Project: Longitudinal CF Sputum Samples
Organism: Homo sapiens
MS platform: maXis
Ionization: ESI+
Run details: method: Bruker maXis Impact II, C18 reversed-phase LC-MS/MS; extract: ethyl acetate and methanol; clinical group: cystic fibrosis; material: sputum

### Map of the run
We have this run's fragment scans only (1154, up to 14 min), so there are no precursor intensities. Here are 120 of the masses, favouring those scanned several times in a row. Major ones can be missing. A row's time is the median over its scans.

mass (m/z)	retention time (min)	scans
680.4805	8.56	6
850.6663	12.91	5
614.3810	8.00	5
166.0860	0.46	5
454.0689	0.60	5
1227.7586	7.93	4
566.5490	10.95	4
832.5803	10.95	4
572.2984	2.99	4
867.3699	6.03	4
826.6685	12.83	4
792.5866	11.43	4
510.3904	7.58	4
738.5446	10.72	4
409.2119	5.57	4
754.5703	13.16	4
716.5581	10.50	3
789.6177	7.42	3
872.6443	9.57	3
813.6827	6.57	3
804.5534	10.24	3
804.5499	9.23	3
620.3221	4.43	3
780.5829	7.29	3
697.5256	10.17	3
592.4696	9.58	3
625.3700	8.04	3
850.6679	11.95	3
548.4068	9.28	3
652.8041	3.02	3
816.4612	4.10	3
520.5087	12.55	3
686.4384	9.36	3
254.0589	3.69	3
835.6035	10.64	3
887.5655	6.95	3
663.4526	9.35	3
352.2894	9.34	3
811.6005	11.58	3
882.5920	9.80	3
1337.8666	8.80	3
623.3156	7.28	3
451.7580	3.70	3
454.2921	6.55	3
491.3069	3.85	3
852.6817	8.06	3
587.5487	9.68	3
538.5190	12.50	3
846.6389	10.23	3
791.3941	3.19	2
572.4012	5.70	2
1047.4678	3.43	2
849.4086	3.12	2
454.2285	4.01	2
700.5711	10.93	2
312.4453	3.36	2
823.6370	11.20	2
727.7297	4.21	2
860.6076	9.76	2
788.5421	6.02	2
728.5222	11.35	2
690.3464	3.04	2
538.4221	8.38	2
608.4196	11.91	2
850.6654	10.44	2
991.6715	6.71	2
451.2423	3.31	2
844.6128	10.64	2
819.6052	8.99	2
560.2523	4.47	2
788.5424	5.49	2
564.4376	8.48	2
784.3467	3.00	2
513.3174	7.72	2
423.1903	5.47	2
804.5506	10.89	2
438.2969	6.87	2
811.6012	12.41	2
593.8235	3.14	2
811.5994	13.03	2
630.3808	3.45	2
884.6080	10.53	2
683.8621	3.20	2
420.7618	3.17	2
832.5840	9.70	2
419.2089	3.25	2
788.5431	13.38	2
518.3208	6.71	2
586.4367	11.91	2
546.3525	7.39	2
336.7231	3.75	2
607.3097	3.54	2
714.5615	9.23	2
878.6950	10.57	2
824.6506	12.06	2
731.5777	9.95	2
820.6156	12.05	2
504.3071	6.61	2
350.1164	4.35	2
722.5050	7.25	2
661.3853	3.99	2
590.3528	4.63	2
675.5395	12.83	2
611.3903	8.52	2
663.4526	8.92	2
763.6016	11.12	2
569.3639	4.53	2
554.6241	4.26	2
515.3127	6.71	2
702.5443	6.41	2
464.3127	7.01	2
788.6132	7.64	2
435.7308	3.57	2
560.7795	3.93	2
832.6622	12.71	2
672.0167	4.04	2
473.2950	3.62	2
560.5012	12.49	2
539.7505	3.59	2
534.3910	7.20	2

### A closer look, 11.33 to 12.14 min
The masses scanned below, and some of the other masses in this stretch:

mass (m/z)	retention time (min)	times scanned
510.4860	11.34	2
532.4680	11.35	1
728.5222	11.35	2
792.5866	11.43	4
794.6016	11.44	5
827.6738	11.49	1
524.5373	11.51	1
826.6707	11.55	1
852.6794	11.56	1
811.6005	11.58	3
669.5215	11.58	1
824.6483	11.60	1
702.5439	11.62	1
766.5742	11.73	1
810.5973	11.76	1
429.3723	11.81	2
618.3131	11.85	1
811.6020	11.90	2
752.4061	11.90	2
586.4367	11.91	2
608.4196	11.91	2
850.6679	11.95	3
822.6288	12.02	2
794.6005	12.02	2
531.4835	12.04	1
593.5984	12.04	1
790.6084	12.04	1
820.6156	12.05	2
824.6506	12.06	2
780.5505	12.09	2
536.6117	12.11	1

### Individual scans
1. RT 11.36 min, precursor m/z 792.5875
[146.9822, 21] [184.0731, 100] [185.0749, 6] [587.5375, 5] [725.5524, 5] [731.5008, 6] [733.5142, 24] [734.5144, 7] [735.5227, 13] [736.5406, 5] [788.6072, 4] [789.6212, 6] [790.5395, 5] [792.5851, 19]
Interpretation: Tentatively the lipid PC O-38:6 (C46H82NO7P, [M+H]+). This scan alone may not settle the call.
Annotated peaks:
m/z 587.5375 C39H71O3+
m/z 733.5142 C43H74O7P+ (C3H9N lost)
m/z 734.5144 C42H73NO7P+ (C4H10 lost)
m/z 735.5227 C42H74NO7P+•
m/z 792.5851 C46H83NO7P+ precursor

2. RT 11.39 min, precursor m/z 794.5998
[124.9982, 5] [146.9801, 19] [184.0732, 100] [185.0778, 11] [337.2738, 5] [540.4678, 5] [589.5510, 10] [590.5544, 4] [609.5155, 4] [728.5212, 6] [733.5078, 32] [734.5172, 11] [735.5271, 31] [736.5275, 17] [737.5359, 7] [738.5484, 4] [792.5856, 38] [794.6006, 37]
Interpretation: Likely the lipid PC O-38:5 (C46H84NO7P, [M+H]+). This scan alone may not settle the call.
Annotated peaks:
m/z 337.2738 C21H37O3+
m/z 589.5510 C39H73O3+
m/z 735.5271 C43H76O7P+ (C3H9N lost)
m/z 736.5275 C42H75NO7P+ (C4H10 lost)
m/z 794.6006 C46H85NO7P+ precursor

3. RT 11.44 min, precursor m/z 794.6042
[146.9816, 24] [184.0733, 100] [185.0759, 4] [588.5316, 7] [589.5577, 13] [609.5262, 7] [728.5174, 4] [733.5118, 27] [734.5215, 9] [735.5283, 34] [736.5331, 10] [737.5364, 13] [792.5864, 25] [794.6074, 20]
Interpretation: Likely formula C46H84NO7P ([M+H]+, ion C46H85NO7P+). Class: Glycerophospholipids. This scan alone may not settle the call.
Annotated peaks:
m/z 588.5316 C38H70NO3+
m/z 735.5283 C43H76O7P+ (C3H9N lost)
m/z 737.5364 C42H76NO7P+•
m/z 794.6074 C46H85NO7P+ precursor

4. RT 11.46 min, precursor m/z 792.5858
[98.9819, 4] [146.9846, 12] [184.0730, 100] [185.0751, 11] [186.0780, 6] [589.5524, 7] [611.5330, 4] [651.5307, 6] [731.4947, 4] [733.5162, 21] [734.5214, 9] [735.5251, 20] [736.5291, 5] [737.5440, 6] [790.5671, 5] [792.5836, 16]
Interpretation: Tentatively the lipid PC O-38:6 (C46H82NO7P, [M+H]+). This scan alone may not settle the call.
Annotated peaks:
m/z 146.9846 C4H4O4P+
m/z 589.5524 C39H73O3+
m/z 733.5162 C43H74O7P+ (C3H9N lost)
m/z 737.5440 C43H78O7P+ (C3H5N lost)
m/z 792.5836 C46H83NO7P+ precursor

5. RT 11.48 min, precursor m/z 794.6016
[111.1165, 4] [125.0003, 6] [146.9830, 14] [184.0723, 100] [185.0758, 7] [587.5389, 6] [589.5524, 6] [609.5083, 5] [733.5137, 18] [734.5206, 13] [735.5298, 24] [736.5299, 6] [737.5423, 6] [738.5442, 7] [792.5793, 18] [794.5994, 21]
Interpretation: Likely formula C46H84NO7P ([M+H]+, ion C46H85NO7P+). Class: Glycerophospholipids. This scan alone may not settle the call.
Annotated peaks:
m/z 111.1165 C8H15+
m/z 125.0003 C2H6O4P+
m/z 146.9830 C4H4O4P+
m/z 587.5389 C39H71O3+
m/z 589.5524 C39H73O3+
m/z 734.5206 C43H75O7P+•
m/z 735.5298 C43H76O7P+ (C3H9N lost)
m/z 736.5299 C42H75NO7P+ (C4H10 lost)
m/z 737.5423 C43H78O7P+ (C3H7N lost)
m/z 738.5442 C42H77NO7P+ (C4H8 lost)
m/z 794.5994 C46H85NO7P+ precursor

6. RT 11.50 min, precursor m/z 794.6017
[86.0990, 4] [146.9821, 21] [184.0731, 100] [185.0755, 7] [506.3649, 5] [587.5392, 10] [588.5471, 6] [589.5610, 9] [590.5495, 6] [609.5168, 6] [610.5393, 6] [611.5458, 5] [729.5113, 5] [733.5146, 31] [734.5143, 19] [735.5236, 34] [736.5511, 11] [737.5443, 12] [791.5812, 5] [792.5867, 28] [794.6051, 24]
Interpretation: Composition C46H85NO7P+; not identified further. This scan alone may not settle the call.

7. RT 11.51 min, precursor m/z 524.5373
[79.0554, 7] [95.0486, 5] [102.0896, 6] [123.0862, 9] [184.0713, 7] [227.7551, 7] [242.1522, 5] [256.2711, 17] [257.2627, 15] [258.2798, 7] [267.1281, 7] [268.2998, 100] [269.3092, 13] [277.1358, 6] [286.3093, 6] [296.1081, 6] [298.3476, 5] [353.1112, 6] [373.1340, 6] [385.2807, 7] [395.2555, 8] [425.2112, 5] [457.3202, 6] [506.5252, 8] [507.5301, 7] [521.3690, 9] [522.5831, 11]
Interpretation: Composition C34H70NO2+; not identified further.
Annotated peaks:
m/z 95.0486 C6H7O+
m/z 258.2798 C16H36NO+
m/z 268.2998 C18H38N+
m/z 286.3093 C18H40NO+
m/z 298.3476 C20H44N+
m/z 506.5252 C34H68NO+ (H2O lost)

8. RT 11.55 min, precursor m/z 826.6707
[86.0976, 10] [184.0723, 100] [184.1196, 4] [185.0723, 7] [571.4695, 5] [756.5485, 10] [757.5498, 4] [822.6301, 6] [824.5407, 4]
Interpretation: Likely formula C48H92NO7P ([M+H]+, ion C48H93NO7P+). This scan alone may not settle the call.

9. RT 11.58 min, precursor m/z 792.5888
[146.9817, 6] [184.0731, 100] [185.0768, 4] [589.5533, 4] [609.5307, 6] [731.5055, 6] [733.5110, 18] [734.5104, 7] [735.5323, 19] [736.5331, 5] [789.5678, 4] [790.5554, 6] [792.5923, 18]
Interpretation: Likely formula C46H82NO7P ([M+H]+, ion C46H83NO7P+).
Annotated peaks:
m/z 589.5533 C39H73O3+
m/z 733.5110 C43H74O7P+ (C3H9N lost)
m/z 734.5104 C42H73NO7P+ (C4H10 lost)
m/z 735.5323 C43H76O7P+ (C3H7N lost)
m/z 792.5923 C46H83NO7P+ precursor

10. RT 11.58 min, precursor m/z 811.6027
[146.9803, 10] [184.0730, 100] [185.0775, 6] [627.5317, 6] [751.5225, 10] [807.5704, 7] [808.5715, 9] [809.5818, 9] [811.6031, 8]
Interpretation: Likely the lipid PC 38:4 (C46H84NO8P, [M+H]+). What was isolated is the M+1 isotope of that ion.

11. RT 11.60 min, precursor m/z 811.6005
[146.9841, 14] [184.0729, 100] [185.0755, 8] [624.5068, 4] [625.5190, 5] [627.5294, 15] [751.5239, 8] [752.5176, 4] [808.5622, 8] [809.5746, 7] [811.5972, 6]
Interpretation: Likely the lipid PC 38:4 (C46H84NO8P, [M+H]+). What was isolated is the M+1 isotope of that ion.

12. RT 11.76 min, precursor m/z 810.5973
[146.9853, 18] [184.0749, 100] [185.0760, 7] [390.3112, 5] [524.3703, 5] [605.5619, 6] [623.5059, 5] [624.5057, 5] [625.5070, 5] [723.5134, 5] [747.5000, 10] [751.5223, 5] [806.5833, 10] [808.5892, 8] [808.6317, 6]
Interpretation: Likely formula C46H84NO8P ([M+H]+, ion C46H85NO8P+).
Annotated peaks:
m/z 390.3112 C21H45NO3P+
m/z 524.3703 C26H55NO7P+
m/z 751.5223 C43H76O8P+ (C3H9N lost)

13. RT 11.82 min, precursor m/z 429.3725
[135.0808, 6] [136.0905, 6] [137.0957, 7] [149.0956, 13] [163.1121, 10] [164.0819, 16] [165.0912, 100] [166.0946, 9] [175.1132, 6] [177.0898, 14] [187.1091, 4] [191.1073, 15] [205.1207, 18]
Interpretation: Likely formula C29H48O2 ([M+H]+, ion C29H49O2+).
Annotated peaks:
m/z 135.0808 C9H11O+
m/z 137.0957 C9H13O+
m/z 149.0956 C10H13O+
m/z 163.1121 C11H15O+
m/z 164.0819 C10H12O2+•
m/z 165.0912 C10H13O2+
m/z 177.0898 C11H13O2+
m/z 191.1073 C12H15O2+
m/z 205.1207 C13H17O2+

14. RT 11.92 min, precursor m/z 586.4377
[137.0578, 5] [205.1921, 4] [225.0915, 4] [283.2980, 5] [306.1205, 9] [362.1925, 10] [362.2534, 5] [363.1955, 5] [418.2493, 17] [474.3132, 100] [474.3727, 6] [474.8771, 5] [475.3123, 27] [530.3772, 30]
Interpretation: Likely formula C36H60NO3P ([M+H]+, ion C36H61NO3P+).
Annotated peaks:
m/z 418.2493 C24H37NO3P+
m/z 474.3132 C28H45NO3P+
m/z 530.3772 C32H53NO3P+ (C4H8 lost)
Candidates for C36H60NO3P [M+H]+, with the chance of each:
CCCCN(CCCC)P(=O)(Oc1ccc(C(C)(C)C)cc1C(C)(C)C)Oc1ccc(C(C)(C)C)cc1C(C)(C)C (in silico) (0.11)
CC(C)(C)c1cc(C(C)(C)C)c(OP(N)(=O)Oc2c(C(C)(C)C)cc(C(C)(C)C)cc2C(C)(C)C)c(C(C)(C)C)c1 (in silico) (0.03)
none of these (0.86)

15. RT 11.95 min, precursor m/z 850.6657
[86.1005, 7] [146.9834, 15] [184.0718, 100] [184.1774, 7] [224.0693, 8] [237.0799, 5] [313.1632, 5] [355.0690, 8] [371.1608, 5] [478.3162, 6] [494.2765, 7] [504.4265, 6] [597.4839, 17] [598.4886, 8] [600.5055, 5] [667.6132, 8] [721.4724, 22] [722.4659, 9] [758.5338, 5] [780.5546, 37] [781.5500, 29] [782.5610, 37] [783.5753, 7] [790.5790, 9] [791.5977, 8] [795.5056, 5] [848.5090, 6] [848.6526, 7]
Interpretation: Likely the lipid PC O-42:5 (C50H92NO7P, [M+H]+).
Annotated peaks:
m/z 146.9834 C4H4O4P+
m/z 791.5977 C47H84O7P+ (C3H9N lost)

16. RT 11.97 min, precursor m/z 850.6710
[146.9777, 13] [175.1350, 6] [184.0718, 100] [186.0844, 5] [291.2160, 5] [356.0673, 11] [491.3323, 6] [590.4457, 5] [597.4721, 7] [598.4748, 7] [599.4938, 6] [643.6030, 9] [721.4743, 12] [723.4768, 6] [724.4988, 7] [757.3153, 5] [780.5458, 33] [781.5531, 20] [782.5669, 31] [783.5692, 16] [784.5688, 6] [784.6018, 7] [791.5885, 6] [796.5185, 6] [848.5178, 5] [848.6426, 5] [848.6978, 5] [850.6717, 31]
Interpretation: Tentative composition C50H93NO7P+. This scan alone may not settle the call.

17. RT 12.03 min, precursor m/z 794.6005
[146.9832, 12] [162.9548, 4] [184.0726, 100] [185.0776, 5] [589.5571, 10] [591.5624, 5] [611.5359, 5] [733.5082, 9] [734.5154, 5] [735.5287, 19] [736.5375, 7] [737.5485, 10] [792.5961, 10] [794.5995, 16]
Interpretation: Likely formula C46H84NO7P ([M+H]+, ion C46H85NO7P+). This scan alone may not settle the call.
Annotated peaks:
m/z 146.9832 C4H4O4P+
m/z 611.5359 C41H71O3+
m/z 735.5287 C43H76O7P+ (C3H9N lost)
m/z 737.5485 C43H78O7P+ (C3H7N lost)
m/z 794.5995 C46H85NO7P+ precursor

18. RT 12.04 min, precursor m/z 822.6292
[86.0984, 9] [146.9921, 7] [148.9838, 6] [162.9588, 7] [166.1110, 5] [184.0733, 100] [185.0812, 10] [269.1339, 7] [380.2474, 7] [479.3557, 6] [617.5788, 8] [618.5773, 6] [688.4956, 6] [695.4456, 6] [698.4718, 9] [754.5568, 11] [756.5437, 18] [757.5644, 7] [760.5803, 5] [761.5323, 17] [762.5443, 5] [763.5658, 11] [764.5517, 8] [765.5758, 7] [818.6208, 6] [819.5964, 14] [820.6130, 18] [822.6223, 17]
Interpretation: Likely the lipid PC O-40:5 (C48H88NO7P, [M+H]+). This scan alone may not settle the call.
Annotated peaks:
m/z 185.0812 C9H13O4+
m/z 618.5773 C40H76NO3+
m/z 763.5658 C45H80O7P+ (C3H9N lost)
m/z 765.5758 C45H82O7P+ (C3H7N lost)

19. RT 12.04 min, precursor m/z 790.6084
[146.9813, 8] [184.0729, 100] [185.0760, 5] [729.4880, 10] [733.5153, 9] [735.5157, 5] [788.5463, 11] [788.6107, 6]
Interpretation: Tentative composition C47H85NO6P+.

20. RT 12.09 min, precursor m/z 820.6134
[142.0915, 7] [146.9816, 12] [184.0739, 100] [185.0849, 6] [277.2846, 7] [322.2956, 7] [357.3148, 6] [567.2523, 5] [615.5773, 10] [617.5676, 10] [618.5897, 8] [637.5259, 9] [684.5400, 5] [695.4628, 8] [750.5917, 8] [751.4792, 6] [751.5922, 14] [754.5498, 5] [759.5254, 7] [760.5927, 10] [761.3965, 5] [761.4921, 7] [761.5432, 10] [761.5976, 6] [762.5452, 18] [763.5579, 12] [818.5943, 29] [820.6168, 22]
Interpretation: Tentatively the lipid PC O-40:7 (C48H84NO7P, [M+H]+). What was isolated is the M+2 isotope of that ion.

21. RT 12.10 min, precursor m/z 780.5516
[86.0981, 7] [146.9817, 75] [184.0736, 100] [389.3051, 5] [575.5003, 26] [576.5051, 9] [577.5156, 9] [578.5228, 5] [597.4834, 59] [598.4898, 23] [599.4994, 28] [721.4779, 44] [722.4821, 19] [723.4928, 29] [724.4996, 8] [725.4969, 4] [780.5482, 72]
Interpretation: Tentative composition C42H80NNaO8P+. Class: Glycerophospholipids.
Annotated peaks:
m/z 146.9817 C2H5NaO4P+
m/z 389.3051 C25H41O3+
m/z 598.4898 C33H70NNaO4P+
m/z 721.4779 C39H71NaO8P+ (C3H9N lost)
m/z 723.4928 C39H73NaO8P+ (C3H7N lost)
m/z 780.5482 C42H80NNaO8P+ precursor

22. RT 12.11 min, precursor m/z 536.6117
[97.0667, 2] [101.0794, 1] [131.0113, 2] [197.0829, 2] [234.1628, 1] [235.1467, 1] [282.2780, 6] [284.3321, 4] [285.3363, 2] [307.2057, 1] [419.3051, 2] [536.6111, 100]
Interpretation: Tentative composition C37H78N+.

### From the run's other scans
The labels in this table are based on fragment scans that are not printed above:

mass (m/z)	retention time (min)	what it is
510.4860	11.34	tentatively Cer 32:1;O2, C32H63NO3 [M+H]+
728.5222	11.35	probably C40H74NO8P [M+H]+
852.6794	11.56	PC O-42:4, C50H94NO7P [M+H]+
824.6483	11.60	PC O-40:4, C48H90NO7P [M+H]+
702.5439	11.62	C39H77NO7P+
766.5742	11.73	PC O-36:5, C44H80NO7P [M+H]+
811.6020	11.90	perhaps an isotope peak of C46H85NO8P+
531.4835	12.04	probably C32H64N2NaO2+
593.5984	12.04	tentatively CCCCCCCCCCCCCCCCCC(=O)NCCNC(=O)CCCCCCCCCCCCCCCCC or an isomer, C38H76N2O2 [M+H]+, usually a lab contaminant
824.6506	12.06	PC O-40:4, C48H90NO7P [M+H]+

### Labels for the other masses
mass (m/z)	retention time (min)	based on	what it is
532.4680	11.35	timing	probably [M+Na]+ of the molecule that gives 510.4860 (tentatively Cer 32:1;O2)
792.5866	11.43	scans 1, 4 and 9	tentatively PC O-38:6, C46H82NO7P [M+H]+
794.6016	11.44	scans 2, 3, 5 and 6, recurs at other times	likely PC O-38:5, C46H84NO7P [M+H]+ (perhaps background, or a peak's tail)
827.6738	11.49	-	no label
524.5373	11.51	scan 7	C34H70NO2+
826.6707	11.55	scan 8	probably C48H92NO7P [M+H]+
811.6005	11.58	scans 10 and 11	perhaps an isotope peak of C46H85NO8P+
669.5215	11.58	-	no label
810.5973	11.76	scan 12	probably C46H84NO8P [M+H]+
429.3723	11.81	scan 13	probably C29H48O2 [M+H]+
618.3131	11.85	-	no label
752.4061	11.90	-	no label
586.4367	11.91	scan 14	probably C36H60NO3P [M+H]+
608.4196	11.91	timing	probably [M+Na]+ of the molecule that gives 586.4367 (C36H60NO3P)
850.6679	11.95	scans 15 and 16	likely PC O-42:5, C50H92NO7P [M+H]+
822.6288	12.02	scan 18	likely PC O-40:5, C48H88NO7P [M+H]+
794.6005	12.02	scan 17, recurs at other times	probably C46H84NO7P [M+H]+ (perhaps background, or a peak's tail)
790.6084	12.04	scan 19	tentatively C47H85NO6P+
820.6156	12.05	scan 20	perhaps an isotope peak of C48H85NO7P+
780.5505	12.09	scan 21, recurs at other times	tentatively C42H80NNaO8P+ (perhaps background, or a peak's tail)
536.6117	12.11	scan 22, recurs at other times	tentatively C37H78N+ (perhaps background, or a peak's tail)

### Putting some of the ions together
- At 11.34 min, 2 masses probably come from one molecule, tentatively Cer 32:1;O2 (C32H63NO3): 510.4860 [M+H]+ and 532.4680 [M+Na]+.
- At 11.91 min, 2 masses probably come from one molecule, C36H60NO3P: 586.4367 [M+H]+ and 608.4196 [M+Na]+.